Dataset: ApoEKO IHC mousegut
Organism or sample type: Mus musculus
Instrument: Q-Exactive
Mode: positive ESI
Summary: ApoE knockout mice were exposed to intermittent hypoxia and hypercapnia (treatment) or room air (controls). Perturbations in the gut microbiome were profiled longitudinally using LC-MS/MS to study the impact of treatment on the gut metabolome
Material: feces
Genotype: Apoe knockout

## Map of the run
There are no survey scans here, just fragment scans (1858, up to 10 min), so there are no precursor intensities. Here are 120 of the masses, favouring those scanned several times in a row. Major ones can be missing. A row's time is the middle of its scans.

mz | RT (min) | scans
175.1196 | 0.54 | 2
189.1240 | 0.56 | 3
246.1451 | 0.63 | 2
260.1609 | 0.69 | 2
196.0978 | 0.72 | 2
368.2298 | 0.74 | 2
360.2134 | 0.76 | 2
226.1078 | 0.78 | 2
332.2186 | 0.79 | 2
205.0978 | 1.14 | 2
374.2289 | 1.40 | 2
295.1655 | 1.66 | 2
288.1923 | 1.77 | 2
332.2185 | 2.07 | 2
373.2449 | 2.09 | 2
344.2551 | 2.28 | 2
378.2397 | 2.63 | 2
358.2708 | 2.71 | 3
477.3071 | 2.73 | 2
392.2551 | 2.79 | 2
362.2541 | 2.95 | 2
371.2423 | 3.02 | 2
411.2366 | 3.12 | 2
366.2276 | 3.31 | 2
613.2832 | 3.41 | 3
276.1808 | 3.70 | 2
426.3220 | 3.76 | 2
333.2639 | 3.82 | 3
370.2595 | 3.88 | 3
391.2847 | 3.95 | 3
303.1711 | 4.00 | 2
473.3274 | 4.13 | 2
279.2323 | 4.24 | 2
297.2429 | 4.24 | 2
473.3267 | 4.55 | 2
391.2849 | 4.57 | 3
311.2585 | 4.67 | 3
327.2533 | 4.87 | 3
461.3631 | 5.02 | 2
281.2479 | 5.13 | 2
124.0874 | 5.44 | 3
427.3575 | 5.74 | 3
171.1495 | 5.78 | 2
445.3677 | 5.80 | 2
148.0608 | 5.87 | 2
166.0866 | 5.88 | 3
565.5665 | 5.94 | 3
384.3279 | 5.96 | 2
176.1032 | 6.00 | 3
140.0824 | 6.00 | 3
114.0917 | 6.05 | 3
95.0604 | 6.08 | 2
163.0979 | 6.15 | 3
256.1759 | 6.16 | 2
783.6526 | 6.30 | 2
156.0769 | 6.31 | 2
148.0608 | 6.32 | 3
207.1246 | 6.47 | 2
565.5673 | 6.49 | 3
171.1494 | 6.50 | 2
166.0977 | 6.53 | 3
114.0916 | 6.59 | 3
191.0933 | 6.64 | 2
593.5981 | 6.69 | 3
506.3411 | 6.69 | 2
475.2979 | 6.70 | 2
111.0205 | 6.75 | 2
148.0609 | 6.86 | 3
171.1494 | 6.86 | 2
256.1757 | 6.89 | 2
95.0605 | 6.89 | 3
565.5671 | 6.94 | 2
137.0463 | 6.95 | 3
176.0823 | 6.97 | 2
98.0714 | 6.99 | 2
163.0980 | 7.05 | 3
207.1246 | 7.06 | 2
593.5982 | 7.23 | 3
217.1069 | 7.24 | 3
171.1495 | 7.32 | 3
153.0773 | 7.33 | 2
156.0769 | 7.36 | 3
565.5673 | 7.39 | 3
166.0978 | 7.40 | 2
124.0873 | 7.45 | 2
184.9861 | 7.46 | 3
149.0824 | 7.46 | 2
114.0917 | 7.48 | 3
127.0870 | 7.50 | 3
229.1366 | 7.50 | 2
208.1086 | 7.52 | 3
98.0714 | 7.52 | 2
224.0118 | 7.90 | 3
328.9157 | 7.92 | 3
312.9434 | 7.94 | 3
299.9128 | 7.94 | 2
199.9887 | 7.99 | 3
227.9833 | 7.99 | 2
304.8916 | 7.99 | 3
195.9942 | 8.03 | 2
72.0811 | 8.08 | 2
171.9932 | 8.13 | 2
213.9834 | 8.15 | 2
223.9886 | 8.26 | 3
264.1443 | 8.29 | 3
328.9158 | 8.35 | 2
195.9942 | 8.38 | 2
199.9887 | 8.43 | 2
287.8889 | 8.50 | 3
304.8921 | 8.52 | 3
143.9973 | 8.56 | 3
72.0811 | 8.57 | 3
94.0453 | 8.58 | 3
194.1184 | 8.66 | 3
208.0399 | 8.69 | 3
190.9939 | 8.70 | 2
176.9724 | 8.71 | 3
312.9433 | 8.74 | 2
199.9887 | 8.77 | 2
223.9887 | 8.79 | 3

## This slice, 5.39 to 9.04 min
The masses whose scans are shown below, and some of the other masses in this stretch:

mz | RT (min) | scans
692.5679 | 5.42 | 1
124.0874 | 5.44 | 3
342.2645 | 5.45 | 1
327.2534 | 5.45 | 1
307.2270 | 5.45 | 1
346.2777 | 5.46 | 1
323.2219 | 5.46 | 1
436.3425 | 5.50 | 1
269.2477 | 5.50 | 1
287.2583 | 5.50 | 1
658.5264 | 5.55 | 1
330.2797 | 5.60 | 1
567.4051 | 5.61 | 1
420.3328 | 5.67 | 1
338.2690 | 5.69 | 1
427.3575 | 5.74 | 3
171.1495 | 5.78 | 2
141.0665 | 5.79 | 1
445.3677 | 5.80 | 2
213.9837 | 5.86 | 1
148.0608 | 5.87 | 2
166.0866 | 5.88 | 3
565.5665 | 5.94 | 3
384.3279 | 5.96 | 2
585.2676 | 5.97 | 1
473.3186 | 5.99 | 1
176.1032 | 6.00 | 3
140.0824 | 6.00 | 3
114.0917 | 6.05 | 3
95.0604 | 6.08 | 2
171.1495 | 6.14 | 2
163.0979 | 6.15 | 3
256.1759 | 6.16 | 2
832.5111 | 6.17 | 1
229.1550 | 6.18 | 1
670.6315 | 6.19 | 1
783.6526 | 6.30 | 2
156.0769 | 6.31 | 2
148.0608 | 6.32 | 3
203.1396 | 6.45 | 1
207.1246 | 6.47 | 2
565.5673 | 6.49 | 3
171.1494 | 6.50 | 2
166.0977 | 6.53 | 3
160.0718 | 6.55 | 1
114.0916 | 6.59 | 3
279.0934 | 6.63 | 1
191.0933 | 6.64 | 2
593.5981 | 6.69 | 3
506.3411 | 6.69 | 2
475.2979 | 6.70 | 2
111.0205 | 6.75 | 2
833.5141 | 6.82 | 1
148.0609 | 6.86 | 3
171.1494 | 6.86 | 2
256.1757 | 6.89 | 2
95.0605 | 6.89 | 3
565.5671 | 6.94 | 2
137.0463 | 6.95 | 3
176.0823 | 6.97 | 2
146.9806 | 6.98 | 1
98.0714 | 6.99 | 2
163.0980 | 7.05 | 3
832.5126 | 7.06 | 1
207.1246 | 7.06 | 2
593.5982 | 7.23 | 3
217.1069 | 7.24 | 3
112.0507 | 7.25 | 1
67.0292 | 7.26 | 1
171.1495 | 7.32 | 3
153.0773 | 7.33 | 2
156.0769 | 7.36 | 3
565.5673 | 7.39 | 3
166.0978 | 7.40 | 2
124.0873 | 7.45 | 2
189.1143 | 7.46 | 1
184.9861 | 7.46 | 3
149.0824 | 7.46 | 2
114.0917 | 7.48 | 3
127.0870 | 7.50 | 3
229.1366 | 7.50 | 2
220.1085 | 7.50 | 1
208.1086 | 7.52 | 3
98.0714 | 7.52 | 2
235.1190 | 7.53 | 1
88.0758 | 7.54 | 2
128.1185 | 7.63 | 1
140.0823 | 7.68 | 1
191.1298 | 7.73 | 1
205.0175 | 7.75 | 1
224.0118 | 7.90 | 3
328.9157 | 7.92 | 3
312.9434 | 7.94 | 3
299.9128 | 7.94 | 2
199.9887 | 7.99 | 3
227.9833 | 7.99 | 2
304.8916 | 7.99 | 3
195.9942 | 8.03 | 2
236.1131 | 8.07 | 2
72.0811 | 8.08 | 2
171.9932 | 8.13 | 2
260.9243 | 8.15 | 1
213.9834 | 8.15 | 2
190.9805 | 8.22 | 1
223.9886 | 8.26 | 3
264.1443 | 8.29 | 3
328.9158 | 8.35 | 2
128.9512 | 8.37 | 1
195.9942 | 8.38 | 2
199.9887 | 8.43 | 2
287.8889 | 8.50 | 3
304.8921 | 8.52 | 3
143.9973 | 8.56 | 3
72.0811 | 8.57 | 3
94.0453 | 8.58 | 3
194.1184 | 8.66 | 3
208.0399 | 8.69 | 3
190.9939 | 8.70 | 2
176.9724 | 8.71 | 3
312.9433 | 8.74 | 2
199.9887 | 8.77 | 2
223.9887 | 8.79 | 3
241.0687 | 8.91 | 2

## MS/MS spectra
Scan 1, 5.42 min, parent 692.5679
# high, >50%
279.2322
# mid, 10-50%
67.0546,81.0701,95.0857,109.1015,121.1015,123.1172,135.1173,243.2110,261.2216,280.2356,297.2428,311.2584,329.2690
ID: Best ion formula, uncertain: C38H78NO9+. (p = 0.50).
Peak formulas, by exact mass:
329.2690: C19H37O4+
311.2584: C19H35O3+
297.2428: C18H33O3+
279.2322: C18H31O2+
261.2216: C18H29O+
243.2110: C18H27+
135.1173: C10H15+
123.1172: C9H15+
109.1015: C8H13+
95.0857: C7H11+
81.0701: C6H9+
67.0546: C5H7+

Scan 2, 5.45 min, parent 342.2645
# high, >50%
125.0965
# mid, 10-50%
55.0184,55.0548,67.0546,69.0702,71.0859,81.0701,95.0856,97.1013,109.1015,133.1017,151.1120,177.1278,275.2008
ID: Ion formula C19H36NO4+; adduct and structure open. (p = 1.00).
Peak formulas, by exact mass:
275.2008: C18H27O2+
177.1278: C12H17O+
151.1120: C10H15O+
133.1017: C10H13+
125.0965: C8H13O+
109.1015: C8H13+
97.1013: C7H13+
95.0856: C7H11+
81.0701: C6H9+
71.0859: C5H11+
69.0702: C5H9+
67.0546: C5H7+
55.0548: C4H7+
55.0184: C3H3O+

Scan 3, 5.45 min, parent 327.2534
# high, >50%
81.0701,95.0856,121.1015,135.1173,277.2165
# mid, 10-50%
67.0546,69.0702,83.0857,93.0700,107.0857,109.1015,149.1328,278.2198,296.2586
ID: Ion formula C19H35O4+; adduct and structure open. (p = 1.00).
Peak formulas, by exact mass:
277.2165: C18H29O2+
149.1328: C11H17+
135.1173: C10H15+
109.1015: C8H13+
107.0857: C8H11+
95.0856: C7H11+
93.0700: C7H9+
83.0857: C6H11+
81.0701: C6H9+
69.0702: C5H9+
67.0546: C5H7+

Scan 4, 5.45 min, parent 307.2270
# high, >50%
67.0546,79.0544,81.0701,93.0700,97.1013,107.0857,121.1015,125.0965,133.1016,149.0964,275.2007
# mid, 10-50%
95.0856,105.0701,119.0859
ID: Ion formula C19H31O3+; adduct and structure open. (p = 1.00).
Peak formulas, by exact mass:
275.2007: C18H27O2+ loss of CH4O
149.0964: C10H13O+
133.1016: C10H13+
125.0965: C8H13O+
119.0859: C9H11+
107.0857: C8H11+
105.0701: C8H9+
97.1013: C7H13+
95.0856: C7H11+
93.0700: C7H9+
81.0701: C6H9+
79.0544: C6H7+
67.0546: C5H7+

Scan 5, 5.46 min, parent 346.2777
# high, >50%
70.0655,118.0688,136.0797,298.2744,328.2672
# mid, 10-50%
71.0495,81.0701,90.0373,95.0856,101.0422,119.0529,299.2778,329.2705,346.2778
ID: Likely formula C19H39NO2S ([M+H]+, ion C19H40NO2S+). (p = 0.95).
Peak formulas, by exact mass:
346.2778: C19H40NO2S+ (precursor)
328.2672: C19H38NOS+ loss of H2O
298.2744: C18H36NO2+ loss of CH4S
136.0797: C5H14NOS+
119.0529: C5H11OS+
118.0688: C5H12NS+
101.0422: C5H9S+
95.0856: C7H11+
90.0373: C3H8NS+
81.0701: C6H9+
71.0495: C4H7O+
70.0655: C4H8N+

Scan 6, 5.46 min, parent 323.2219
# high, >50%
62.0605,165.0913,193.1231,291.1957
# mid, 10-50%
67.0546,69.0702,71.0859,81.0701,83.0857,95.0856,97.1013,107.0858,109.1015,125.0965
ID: Tentatively the lipid FA 18:4;O2 methyl ester (C19H30O4, [M+H]+). (p = 0.51).
Peak formulas, by exact mass:
291.1957: C18H27O3+ loss of CH4O
193.1231: C12H17O2+
165.0913: C10H13O2+
125.0965: C8H13O+
109.1015: C8H13+
107.0858: C8H11+
97.1013: C7H13+
95.0856: C7H11+
83.0857: C6H11+
81.0701: C6H9+
71.0859: C5H11+
69.0702: C5H9+
67.0546: C5H7+

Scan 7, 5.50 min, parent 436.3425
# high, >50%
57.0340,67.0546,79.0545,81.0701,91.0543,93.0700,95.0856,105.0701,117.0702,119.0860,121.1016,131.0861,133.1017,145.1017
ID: Ion formula C26H46NO4+; adduct and structure open. (p = 0.99).
Peak formulas, by exact mass:
145.1017: C11H13+
133.1017: C10H13+
131.0861: C10H11+
119.0860: C9H11+
117.0702: C9H9+
105.0701: C8H9+
95.0856: C7H11+
93.0700: C7H9+
91.0543: C7H7+
81.0701: C6H9+
79.0545: C6H7+
67.0546: C5H7+
57.0340: C3H5O+

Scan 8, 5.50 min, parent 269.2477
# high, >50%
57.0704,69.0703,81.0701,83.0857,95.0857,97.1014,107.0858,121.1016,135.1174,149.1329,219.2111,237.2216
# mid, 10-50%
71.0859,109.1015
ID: Ion formula C17H33O2+; adduct and structure open. (p = 1.00). Likely class: Fatty Acyls.
Peak formulas, by exact mass:
237.2216: C16H29O+ loss of CH4O
219.2111: C16H27+
135.1174: C10H15+
109.1015: C8H13+
107.0858: C8H11+
97.1014: C7H13+
95.0857: C7H11+
83.0857: C6H11+
81.0701: C6H9+
71.0859: C5H11+
69.0703: C5H9+
57.0704: C4H9+
Possible structures for C17H34O3 [M+H-H2O]+ (probability):
methyl 7-hydroxyhexadecanoate, CCCCCCCCCC(O)CCCCCC(=O)OC, p=0.07
methyl 10-hydroxyhexadecanoate, CCCCCCC(O)CCCCCCCCC(=O)OC, p=0.07
methyl 8-hydroxyhexadecanoate, CCCCCCCCC(O)CCCCCCC(=O)OC, p=0.06
methyl 6-hydroxyhexadecanoate, CCCCCCCCCCC(O)CCCCC(=O)OC, p=0.05
methyl 9-hydroxyhexadecanoate, CCCCCCCC(O)CCCCCCCC(=O)OC, p=0.03
not listed, p=0.72

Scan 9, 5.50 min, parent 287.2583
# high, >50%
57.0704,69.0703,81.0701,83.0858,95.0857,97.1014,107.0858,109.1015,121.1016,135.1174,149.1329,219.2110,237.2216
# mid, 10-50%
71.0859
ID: Level 3: related to the [M+H]+ ion of Methyl 12-hydroxyoctadecanoate, CCCCCCC(O)CCCCCCCCCCC(=O)OC, with -C2H4 (-28.0313 Da). Ion C17H35O3+, neutral C17H34O3. Reads as C2H4 fewer (chain two carbons shorter).
Peak formulas, by exact mass:
237.2216: C16H29O+
219.2110: C16H27+
149.1329: C11H17+
135.1174: C10H15+
109.1015: C8H13+
107.0858: C8H11+
97.1014: C7H13+
95.0857: C7H11+
83.0858: C6H11+
81.0701: C6H9+
71.0859: C5H11+
69.0703: C5H9+
57.0704: C4H9+

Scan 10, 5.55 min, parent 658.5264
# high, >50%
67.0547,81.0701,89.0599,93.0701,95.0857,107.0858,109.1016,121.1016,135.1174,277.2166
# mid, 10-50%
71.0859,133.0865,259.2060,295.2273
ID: Likely formula C37H68O8 ([M+NH4]+, ion C37H72NO8+). (p = 0.93).
Peak formulas, by exact mass:
295.2273: C18H31O3+
277.2166: C18H29O2+
259.2060: C18H27O+
135.1174: C10H15+
109.1016: C8H13+
107.0858: C8H11+
95.0857: C7H11+
93.0701: C7H9+
81.0701: C6H9+
71.0859: C5H11+
67.0547: C5H7+

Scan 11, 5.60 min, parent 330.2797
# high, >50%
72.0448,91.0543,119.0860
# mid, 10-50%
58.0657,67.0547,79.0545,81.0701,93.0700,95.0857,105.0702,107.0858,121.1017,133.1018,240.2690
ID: Ion formula C22H36NO+; adduct and structure open. (p = 0.99).
Peak formulas, by exact mass:
133.1018: C10H13+
119.0860: C9H11+
107.0858: C8H11+
105.0702: C8H9+
95.0857: C7H11+
93.0700: C7H9+
91.0543: C7H7+
81.0701: C6H9+
79.0545: C6H7+
72.0448: C3H6NO+
67.0547: C5H7+
58.0657: C3H8N+

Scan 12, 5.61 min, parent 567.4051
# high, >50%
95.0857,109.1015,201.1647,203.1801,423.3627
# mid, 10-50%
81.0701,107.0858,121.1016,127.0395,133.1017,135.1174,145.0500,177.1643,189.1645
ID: Ion formula C36H55O5+; adduct and structure open. (p = 0.97). Likely class: Prenol lipids.
Peak formulas, by exact mass:
423.3627: C30H47O+
203.1801: C15H23+
201.1647: C15H21+
189.1645: C14H21+
177.1643: C13H21+
145.0500: C6H9O4+
135.1174: C10H15+
133.1017: C10H13+
127.0395: C6H7O3+
109.1015: C8H13+
107.0858: C8H11+
95.0857: C7H11+
81.0701: C6H9+

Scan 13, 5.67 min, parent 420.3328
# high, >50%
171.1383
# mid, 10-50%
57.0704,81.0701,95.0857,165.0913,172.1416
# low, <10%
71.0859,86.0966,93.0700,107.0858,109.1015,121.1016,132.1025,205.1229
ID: Tentatively Triethylene glycol bis(2-ethylhexanoate), CCCCC(CC)C(=O)OCCOCCOCCOC(=O)C(CC)CCCC or a related isomer (C22H42O6, [M+NH4]+). (p = 0.64).
Peak formulas, by exact mass:
205.1229: C13H17O2+
171.1383: C10H19O2+
165.0913: C10H13O2+
109.1015: C8H13+
107.0858: C8H11+
95.0857: C7H11+
93.0700: C7H9+
81.0701: C6H9+
71.0859: C5H11+
57.0704: C4H9+
Possible structures for C22H42O6 [M+NH4]+ (probability):
Triethylene glycol bis(2-ethylhexanoate), CCCCC(CC)C(=O)OCCOCCOCCOC(=O)C(CC)CCCC, p=0.45
Span 40, CCCCCCCCCCCCCCCC(=O)OCC(O)C1OCC(O)C1O, p=0.06
not listed, p=0.49

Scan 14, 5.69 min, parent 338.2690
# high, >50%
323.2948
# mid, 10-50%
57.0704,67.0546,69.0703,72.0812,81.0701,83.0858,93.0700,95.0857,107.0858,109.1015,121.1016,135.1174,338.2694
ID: Ion formula C20H36NO3+; adduct and structure open. This scan alone may not settle the call. (p = 0.95).
Peak formulas, by exact mass:
338.2694: C20H36NO3+ (precursor)
135.1174: C10H15+
109.1015: C8H13+
107.0858: C8H11+
95.0857: C7H11+
93.0700: C7H9+
83.0858: C6H11+
81.0701: C6H9+
72.0812: C4H10N+
69.0703: C5H9+
67.0546: C5H7+
57.0704: C4H9+

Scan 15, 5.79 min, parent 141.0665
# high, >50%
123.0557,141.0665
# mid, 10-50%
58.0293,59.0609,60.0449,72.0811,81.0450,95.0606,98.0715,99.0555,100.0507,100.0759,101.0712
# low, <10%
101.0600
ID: Likely formula C6H8N2O2 ([M+H]+, ion C6H9N2O2+). (p = 0.83).
Peak formulas, by exact mass:
141.0665: C6H9N2O2+ (precursor)
123.0557: C6H7N2O+ loss of H2O
101.0600: C5H9O2+ loss of CN2
99.0555: C4H7N2O+ loss of C2H2O
95.0606: C5H7N2+ loss of CH2O2
81.0450: C4H5N2+ loss of C2H4O2
60.0449: C2H6NO+ loss of C4H3NO
59.0609: C2H7N2+ loss of C4H2O2
58.0293: C2H4NO+ loss of C4H5NO
Possible structures for C6H8N2O2 [M+H]+ (probability):
imidazole propionate, O=C(O)CCc1c[nH]cn1, p=0.11
not listed, p=0.89

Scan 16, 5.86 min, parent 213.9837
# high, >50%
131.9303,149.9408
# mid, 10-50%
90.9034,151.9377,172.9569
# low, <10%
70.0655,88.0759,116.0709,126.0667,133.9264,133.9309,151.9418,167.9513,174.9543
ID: Reads as inorganic or metal-containing ion. (p = 0.80)

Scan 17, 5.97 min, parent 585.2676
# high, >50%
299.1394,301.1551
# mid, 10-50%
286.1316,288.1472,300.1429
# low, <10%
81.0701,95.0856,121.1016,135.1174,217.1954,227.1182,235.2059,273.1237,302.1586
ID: By mass alone: 135.1174 C10H15+, 95.0856 C7H11+, 81.0701 C6H9+.

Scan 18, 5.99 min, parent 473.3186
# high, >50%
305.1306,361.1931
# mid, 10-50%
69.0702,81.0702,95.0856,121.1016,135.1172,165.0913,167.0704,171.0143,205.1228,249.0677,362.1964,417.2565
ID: Likely formula C29H45O3P ([M+H]+, ion C29H46O3P+). (p = 0.82). Likely class: Benzene and substituted derivatives. This scan alone may not settle the call.
Peak formulas, by exact mass:
417.2565: C25H38O3P+ loss of C4H8
361.1931: C21H30O3P+
305.1306: C17H22O3P+
249.0677: C13H14O3P+
135.1172: C10H15+
95.0856: C7H11+
81.0702: C6H9+
69.0702: C5H9+
Possible structures for C29H45O3P [M+H]+ (probability):
CC(C)(C)c1ccc(OP(C)(=O)Oc2ccc(C(C)(C)C)cc2C(C)(C)C)c(C(C)(C)C)c1, p=0.20
bis(2,4-ditert-butylphenyl) methyl phosphite, COP(Oc1ccc(C(C)(C)C)cc1C(C)(C)C)Oc1ccc(C(C)(C)C)cc1C(C)(C)C, p=0.11
Cc1cc(C(C)(C)C)c(OP(O)Oc2ccc(C(C)(C)C)cc2C(C)(C)C)c(C(C)(C)C)c1, p=0.09
not listed, p=0.60

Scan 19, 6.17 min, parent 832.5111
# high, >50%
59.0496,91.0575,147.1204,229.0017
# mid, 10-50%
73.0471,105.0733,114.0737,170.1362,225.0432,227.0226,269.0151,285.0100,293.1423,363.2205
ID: By mass alone: 59.0496 C3H7O+.

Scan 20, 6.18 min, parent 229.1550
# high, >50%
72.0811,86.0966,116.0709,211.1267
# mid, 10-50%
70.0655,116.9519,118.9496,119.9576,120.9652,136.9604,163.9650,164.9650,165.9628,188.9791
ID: Best ion formula, uncertain: C11H21N2O3+. Some main peaks are unassigned, so the spectrum may be mixed.

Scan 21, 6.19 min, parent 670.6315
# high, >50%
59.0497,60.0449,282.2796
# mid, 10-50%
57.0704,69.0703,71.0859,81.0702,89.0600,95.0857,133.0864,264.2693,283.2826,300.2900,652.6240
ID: By mass alone: 133.0864 C6H13O3+, 95.0857 C7H11+, 89.0600 C4H9O2+, 81.0702 C6H9+, 71.0859 C5H11+, 69.0703 C5H9+, 60.0449 C2H6NO+, 59.0497 C3H7O+, 57.0704 C4H9+. Commonly read as 133.0864 (polyethylene glycol unit), 89.0600 (polyethylene glycol unit), though other structures fit.

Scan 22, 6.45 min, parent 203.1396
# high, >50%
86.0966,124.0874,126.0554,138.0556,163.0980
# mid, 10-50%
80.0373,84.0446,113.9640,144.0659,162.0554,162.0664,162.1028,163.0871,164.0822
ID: Neutral losses: C3H9N to 144.0659. By mass alone: 144.0659 C6H10NO3+, 124.0874 C6H10N3+, 86.0966 C5H12N+, 84.0446 C4H6NO+. Commonly read as 86.0966 (leucine or isoleucine immonium), 84.0446 (glutamate or glutamine fragment), though other structures fit.

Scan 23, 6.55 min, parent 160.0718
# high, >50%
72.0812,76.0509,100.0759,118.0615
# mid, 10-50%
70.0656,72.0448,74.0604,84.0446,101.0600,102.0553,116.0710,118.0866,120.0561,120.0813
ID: Likely formula C5H9N3O3 ([M+H]+, ion C5H10N3O3+). (p = 0.71).
Peak formulas, by exact mass:
118.0615: C3H8N3O2+ loss of C2H2O
102.0553: C4H8NO2+ loss of CH2N2O
84.0446: C4H6NO+ loss of CH4N2O2
74.0604: C3H8NO+ loss of C2H2N2O2
72.0812: C4H10N+ loss of CN2O3
72.0448: C3H6NO+ loss of C2H4N2O2
70.0656: C4H8N+ loss of CH2N2O3

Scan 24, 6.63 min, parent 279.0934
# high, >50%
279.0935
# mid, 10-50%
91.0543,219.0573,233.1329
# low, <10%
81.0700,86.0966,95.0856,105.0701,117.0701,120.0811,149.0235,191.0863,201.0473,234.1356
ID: Neutral losses: C6H6 to 201.0473. By mass alone: 95.0856 C7H11+, 91.0543 C7H7+, 86.0966 C5H12N+, 81.0700 C6H9+. Commonly read as 91.0543 (benzyl or tropylium), 86.0966 (leucine or isoleucine immonium), though other structures fit.

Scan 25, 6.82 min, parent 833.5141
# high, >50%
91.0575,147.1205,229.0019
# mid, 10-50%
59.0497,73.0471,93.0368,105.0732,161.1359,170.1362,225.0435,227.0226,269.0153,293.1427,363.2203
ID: By mass alone: 59.0497 C3H7O+.

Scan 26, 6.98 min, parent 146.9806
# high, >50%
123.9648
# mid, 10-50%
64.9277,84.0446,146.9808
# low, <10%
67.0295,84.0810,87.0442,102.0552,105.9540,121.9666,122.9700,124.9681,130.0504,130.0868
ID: Unassigned.

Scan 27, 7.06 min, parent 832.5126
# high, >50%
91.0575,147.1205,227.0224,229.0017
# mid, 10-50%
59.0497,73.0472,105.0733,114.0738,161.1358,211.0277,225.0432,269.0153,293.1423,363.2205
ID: By mass alone: 59.0497 C3H7O+.

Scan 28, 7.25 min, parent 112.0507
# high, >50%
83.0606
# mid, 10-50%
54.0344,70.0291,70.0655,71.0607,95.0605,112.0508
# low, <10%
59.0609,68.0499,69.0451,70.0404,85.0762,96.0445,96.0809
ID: Likely formula C4H5N3O ([M+H]+, ion C4H6N3O+).

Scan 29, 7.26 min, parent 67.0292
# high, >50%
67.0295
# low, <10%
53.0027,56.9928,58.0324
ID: Best ion formula, uncertain: C3H3N2+.

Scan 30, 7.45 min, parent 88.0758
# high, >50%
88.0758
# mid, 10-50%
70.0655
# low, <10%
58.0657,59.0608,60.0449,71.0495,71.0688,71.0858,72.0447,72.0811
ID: Ion formula C4H10NO+; adduct and structure open. This scan alone may not settle the call. (p = 0.98).
Peak formulas, by exact mass:
88.0758: C4H10NO+ (precursor)
72.0447: C3H6NO+ loss of CH4
71.0495: C4H7O+ loss of NH3
70.0655: C4H8N+ loss of H2O

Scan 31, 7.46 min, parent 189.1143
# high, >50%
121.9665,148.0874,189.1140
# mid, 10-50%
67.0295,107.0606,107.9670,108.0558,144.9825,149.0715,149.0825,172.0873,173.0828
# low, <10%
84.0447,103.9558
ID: Ion formula C10H13N4+; adduct and structure open. This scan alone may not settle the call. (p = 0.94).
Peak formulas, by exact mass:
189.1140: C10H13N4+ (precursor)
173.0828: C9H9N4+ loss of CH4
172.0873: C10H10N3+ loss of NH3
149.0825: C7H9N4+ loss of C3H4
148.0874: C8H10N3+ loss of C2H3N
108.0558: C5H6N3+ loss of C5H7N
107.0606: C6H7N2+ loss of C4H6N2
67.0295: C3H3N2+

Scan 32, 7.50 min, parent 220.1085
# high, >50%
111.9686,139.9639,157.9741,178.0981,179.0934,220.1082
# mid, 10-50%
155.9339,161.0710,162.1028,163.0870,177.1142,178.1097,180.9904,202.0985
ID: Best ion formula, uncertain: C11H14N3O2+. This spectrum alone may not be enough to confirm it.

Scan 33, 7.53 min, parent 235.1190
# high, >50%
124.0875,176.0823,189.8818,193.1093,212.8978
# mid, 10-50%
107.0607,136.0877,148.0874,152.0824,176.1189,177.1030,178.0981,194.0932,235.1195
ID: Best ion formula, uncertain: C11H15N4O2+. (p = 0.50).
Peak formulas, by exact mass:
235.1195: C11H15N4O2+ (precursor)
194.0932: C9H12N3O2+ loss of C2H3N
193.1093: C9H13N4O+ loss of C2H2O
178.0981: C9H12N3O+ loss of C2H3NO
177.1030: C10H13N2O+ loss of CH2N2O
176.1189: C10H14N3+ loss of CHNO2
176.0823: C9H10N3O+ loss of C2H5NO
152.0824: C7H10N3O+ loss of C4H5NO
148.0874: C8H10N3+ loss of C3H5NO2
136.0877: C7H10N3+ loss of C4H5NO2
124.0875: C6H10N3+
107.0607: C6H7N2+

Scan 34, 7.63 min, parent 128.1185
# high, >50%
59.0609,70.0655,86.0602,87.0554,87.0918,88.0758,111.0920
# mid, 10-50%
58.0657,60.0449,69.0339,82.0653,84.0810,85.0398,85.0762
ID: Ion formula C6H14N3+; adduct and structure open. This ion alone may not settle the call. (p = 0.96).
Peak formulas, by exact mass:
111.0920: C6H11N2+ loss of NH3
87.0918: C4H11N2+ loss of C2H3N
85.0762: C4H9N2+ loss of C2H5N
84.0810: C5H10N+ loss of CH4N2
82.0653: C5H8N+ loss of CH6N2
70.0655: C4H8N+ loss of C2H6N2
59.0609: C2H7N2+ loss of C4H7N
58.0657: C3H8N+ loss of C3H6N2

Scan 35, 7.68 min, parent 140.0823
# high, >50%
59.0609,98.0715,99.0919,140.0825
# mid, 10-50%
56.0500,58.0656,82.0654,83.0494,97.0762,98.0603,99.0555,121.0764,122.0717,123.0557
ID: Neutral losses: NH3 to 123.0557, H2O to 122.0717, C2H2O to 98.0715, HNCO to 97.0762. By mass alone: 123.0557 C6H7N2O+, 122.0717 C6H8N3+, 99.0555 C4H7N2O+, 98.0715 C4H8N3+, 98.0603 C5H8NO+, 97.0762 C5H9N2+, 83.0494 C5H7O+, 82.0654 C5H8N+, 59.0609 C2H7N2+, 58.0656 C3H8N+, 56.0500 C3H6N+.

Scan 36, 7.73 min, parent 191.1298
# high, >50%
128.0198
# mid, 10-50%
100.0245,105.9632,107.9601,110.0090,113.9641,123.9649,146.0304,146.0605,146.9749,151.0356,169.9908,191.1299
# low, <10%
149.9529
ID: No annotation.

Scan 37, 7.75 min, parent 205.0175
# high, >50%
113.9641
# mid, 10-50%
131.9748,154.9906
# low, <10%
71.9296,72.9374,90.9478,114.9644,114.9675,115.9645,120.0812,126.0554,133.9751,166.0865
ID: Reads as inorganic or metal-containing ion. (p = 0.80)

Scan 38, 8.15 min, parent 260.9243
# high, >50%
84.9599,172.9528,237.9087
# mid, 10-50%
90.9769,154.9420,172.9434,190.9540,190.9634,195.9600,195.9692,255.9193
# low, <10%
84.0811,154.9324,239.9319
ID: Reads as inorganic or metal-containing ion. (p = 0.80)

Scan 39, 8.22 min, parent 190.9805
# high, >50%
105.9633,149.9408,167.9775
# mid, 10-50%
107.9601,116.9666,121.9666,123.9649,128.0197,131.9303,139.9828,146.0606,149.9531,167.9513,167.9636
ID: Reads as inorganic or metal-containing ion. (p = 0.80)

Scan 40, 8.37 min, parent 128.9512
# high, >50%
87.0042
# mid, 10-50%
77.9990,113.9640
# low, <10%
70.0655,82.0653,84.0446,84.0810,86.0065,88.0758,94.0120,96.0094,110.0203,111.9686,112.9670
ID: Not annotated.

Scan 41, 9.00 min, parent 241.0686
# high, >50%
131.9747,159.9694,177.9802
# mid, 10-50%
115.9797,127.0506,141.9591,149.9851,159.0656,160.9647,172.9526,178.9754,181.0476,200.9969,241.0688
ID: Ion formula C9H14NaO6+; adduct and structure open. Some main peaks are unassigned, so the spectrum may be mixed.

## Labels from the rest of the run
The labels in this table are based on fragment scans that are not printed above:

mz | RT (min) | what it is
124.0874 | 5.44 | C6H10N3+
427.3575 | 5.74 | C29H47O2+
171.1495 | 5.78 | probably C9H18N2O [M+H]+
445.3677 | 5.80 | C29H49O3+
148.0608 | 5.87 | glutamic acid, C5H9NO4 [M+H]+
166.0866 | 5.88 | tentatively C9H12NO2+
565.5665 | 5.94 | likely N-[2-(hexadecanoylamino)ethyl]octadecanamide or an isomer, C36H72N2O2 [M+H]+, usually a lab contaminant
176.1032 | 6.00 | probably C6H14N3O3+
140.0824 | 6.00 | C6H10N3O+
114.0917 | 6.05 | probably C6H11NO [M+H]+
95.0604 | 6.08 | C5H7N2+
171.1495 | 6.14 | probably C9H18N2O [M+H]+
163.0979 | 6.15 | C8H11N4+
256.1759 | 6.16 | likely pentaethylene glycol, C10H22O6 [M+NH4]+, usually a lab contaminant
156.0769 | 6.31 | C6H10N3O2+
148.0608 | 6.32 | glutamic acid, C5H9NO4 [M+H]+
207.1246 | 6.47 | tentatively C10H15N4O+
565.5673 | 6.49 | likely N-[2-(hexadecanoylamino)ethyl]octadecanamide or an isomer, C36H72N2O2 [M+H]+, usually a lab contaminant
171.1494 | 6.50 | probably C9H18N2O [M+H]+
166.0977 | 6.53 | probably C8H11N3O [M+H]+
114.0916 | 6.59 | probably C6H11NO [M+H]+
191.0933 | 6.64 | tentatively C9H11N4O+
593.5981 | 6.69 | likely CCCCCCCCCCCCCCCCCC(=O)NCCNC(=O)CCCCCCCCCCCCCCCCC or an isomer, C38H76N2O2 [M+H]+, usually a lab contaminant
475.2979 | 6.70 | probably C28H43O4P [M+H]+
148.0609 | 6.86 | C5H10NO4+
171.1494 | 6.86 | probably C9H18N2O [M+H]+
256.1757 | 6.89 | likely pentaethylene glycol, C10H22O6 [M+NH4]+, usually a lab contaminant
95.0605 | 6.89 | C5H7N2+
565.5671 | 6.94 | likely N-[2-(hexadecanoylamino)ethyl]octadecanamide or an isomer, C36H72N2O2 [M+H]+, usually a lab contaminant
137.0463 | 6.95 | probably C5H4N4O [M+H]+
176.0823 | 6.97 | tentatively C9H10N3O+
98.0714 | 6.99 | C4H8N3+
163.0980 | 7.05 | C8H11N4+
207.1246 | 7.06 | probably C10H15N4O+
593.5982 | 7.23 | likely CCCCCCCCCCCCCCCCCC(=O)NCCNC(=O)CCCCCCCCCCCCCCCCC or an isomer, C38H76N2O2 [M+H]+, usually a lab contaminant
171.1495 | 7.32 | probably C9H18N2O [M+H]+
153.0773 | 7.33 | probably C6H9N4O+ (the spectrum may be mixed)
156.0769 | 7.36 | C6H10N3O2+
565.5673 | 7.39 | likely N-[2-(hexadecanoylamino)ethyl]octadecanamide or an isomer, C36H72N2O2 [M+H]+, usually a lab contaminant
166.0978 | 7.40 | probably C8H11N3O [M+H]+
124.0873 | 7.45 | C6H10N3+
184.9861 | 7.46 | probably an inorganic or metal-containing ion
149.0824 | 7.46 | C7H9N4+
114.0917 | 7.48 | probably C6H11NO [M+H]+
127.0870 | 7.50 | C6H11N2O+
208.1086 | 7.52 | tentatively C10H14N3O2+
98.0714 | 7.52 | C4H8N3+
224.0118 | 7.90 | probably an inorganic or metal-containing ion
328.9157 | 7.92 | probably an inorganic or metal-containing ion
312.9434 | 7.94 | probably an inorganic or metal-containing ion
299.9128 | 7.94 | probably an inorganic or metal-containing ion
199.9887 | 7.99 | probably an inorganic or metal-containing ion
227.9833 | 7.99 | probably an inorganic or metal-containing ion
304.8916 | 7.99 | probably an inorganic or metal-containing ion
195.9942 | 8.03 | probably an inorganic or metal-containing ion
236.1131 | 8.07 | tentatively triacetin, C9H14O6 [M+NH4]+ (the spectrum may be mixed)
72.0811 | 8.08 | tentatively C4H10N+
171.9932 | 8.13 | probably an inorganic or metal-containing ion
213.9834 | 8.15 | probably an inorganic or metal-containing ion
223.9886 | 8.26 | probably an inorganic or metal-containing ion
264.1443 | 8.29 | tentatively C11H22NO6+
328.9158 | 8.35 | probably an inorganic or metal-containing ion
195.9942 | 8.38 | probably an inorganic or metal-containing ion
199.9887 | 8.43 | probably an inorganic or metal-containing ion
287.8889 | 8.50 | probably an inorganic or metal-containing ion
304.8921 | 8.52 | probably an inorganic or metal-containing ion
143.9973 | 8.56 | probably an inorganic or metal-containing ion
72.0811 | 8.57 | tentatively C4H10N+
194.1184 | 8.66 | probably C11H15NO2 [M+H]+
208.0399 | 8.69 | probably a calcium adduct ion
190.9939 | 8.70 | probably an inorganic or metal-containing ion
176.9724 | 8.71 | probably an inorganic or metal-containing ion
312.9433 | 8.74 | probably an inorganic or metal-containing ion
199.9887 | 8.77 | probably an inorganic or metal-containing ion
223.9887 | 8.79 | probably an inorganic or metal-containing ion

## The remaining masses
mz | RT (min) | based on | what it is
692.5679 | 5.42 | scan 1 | tentatively C38H78NO9+
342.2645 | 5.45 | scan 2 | C19H36NO4+
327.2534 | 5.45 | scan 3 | C19H35O4+
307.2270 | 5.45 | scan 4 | C19H31O3+
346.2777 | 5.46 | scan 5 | probably C19H39NO2S [M+H]+
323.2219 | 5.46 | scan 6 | tentatively FA 18:4;O2 methyl ester, C19H30O4 [M+H]+
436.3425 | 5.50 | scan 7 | C26H46NO4+
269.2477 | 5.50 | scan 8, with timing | probably [M+H-H2O]+ of the molecule that gives 287.2583 (C17H34O3)
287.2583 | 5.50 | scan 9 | probably C17H34O3 [M+H]+
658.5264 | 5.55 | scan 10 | probably C37H68O8 [M+NH4]+
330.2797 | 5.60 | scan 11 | C22H36NO+
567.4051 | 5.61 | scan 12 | C36H55O5+
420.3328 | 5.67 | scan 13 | tentatively Triethylene glycol bis(2-ethylhexanoate) or an isomer, C22H42O6 [M+NH4]+, usually a lab contaminant
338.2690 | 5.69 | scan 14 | probably C20H36NO3+
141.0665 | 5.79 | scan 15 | probably C6H8N2O2 [M+H]+
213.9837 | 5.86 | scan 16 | probably an inorganic or metal-containing ion
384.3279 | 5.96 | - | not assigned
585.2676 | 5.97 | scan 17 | not assigned
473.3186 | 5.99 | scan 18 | probably C29H45O3P [M+H]+
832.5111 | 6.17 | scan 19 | not assigned
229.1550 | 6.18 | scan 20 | tentatively C11H21N2O3+ (the spectrum may be mixed)
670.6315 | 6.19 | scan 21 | not assigned
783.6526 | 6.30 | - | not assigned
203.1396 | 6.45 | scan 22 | not assigned
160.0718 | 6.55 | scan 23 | probably C5H9N3O3 [M+H]+
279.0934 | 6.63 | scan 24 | not assigned
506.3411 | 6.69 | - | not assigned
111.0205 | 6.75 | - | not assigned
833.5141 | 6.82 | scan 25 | not assigned
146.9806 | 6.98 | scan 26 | not assigned
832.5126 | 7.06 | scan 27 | not assigned
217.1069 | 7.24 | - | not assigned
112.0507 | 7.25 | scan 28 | probably C4H5N3O [M+H]+
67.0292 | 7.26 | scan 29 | tentatively C3H3N2+
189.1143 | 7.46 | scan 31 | probably C10H13N4+
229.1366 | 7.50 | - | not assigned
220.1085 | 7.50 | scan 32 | tentatively C11H14N3O2+
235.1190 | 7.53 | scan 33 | tentatively C11H15N4O2+
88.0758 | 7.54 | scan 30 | probably C4H10NO+
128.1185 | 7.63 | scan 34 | probably C6H14N3+
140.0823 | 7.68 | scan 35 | not assigned
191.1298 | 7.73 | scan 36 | not assigned
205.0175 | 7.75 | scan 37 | probably an inorganic or metal-containing ion
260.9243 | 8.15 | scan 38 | probably an inorganic or metal-containing ion
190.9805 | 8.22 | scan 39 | probably an inorganic or metal-containing ion
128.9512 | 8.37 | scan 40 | not assigned
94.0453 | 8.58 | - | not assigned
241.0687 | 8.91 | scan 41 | probably C9H14NaO6+ (the spectrum may be mixed)

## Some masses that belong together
- At 5.50 min, 2 masses probably come from one molecule, C17H34O3: 287.2583 [M+H]+ and 269.2477 [M+H-H2O]+.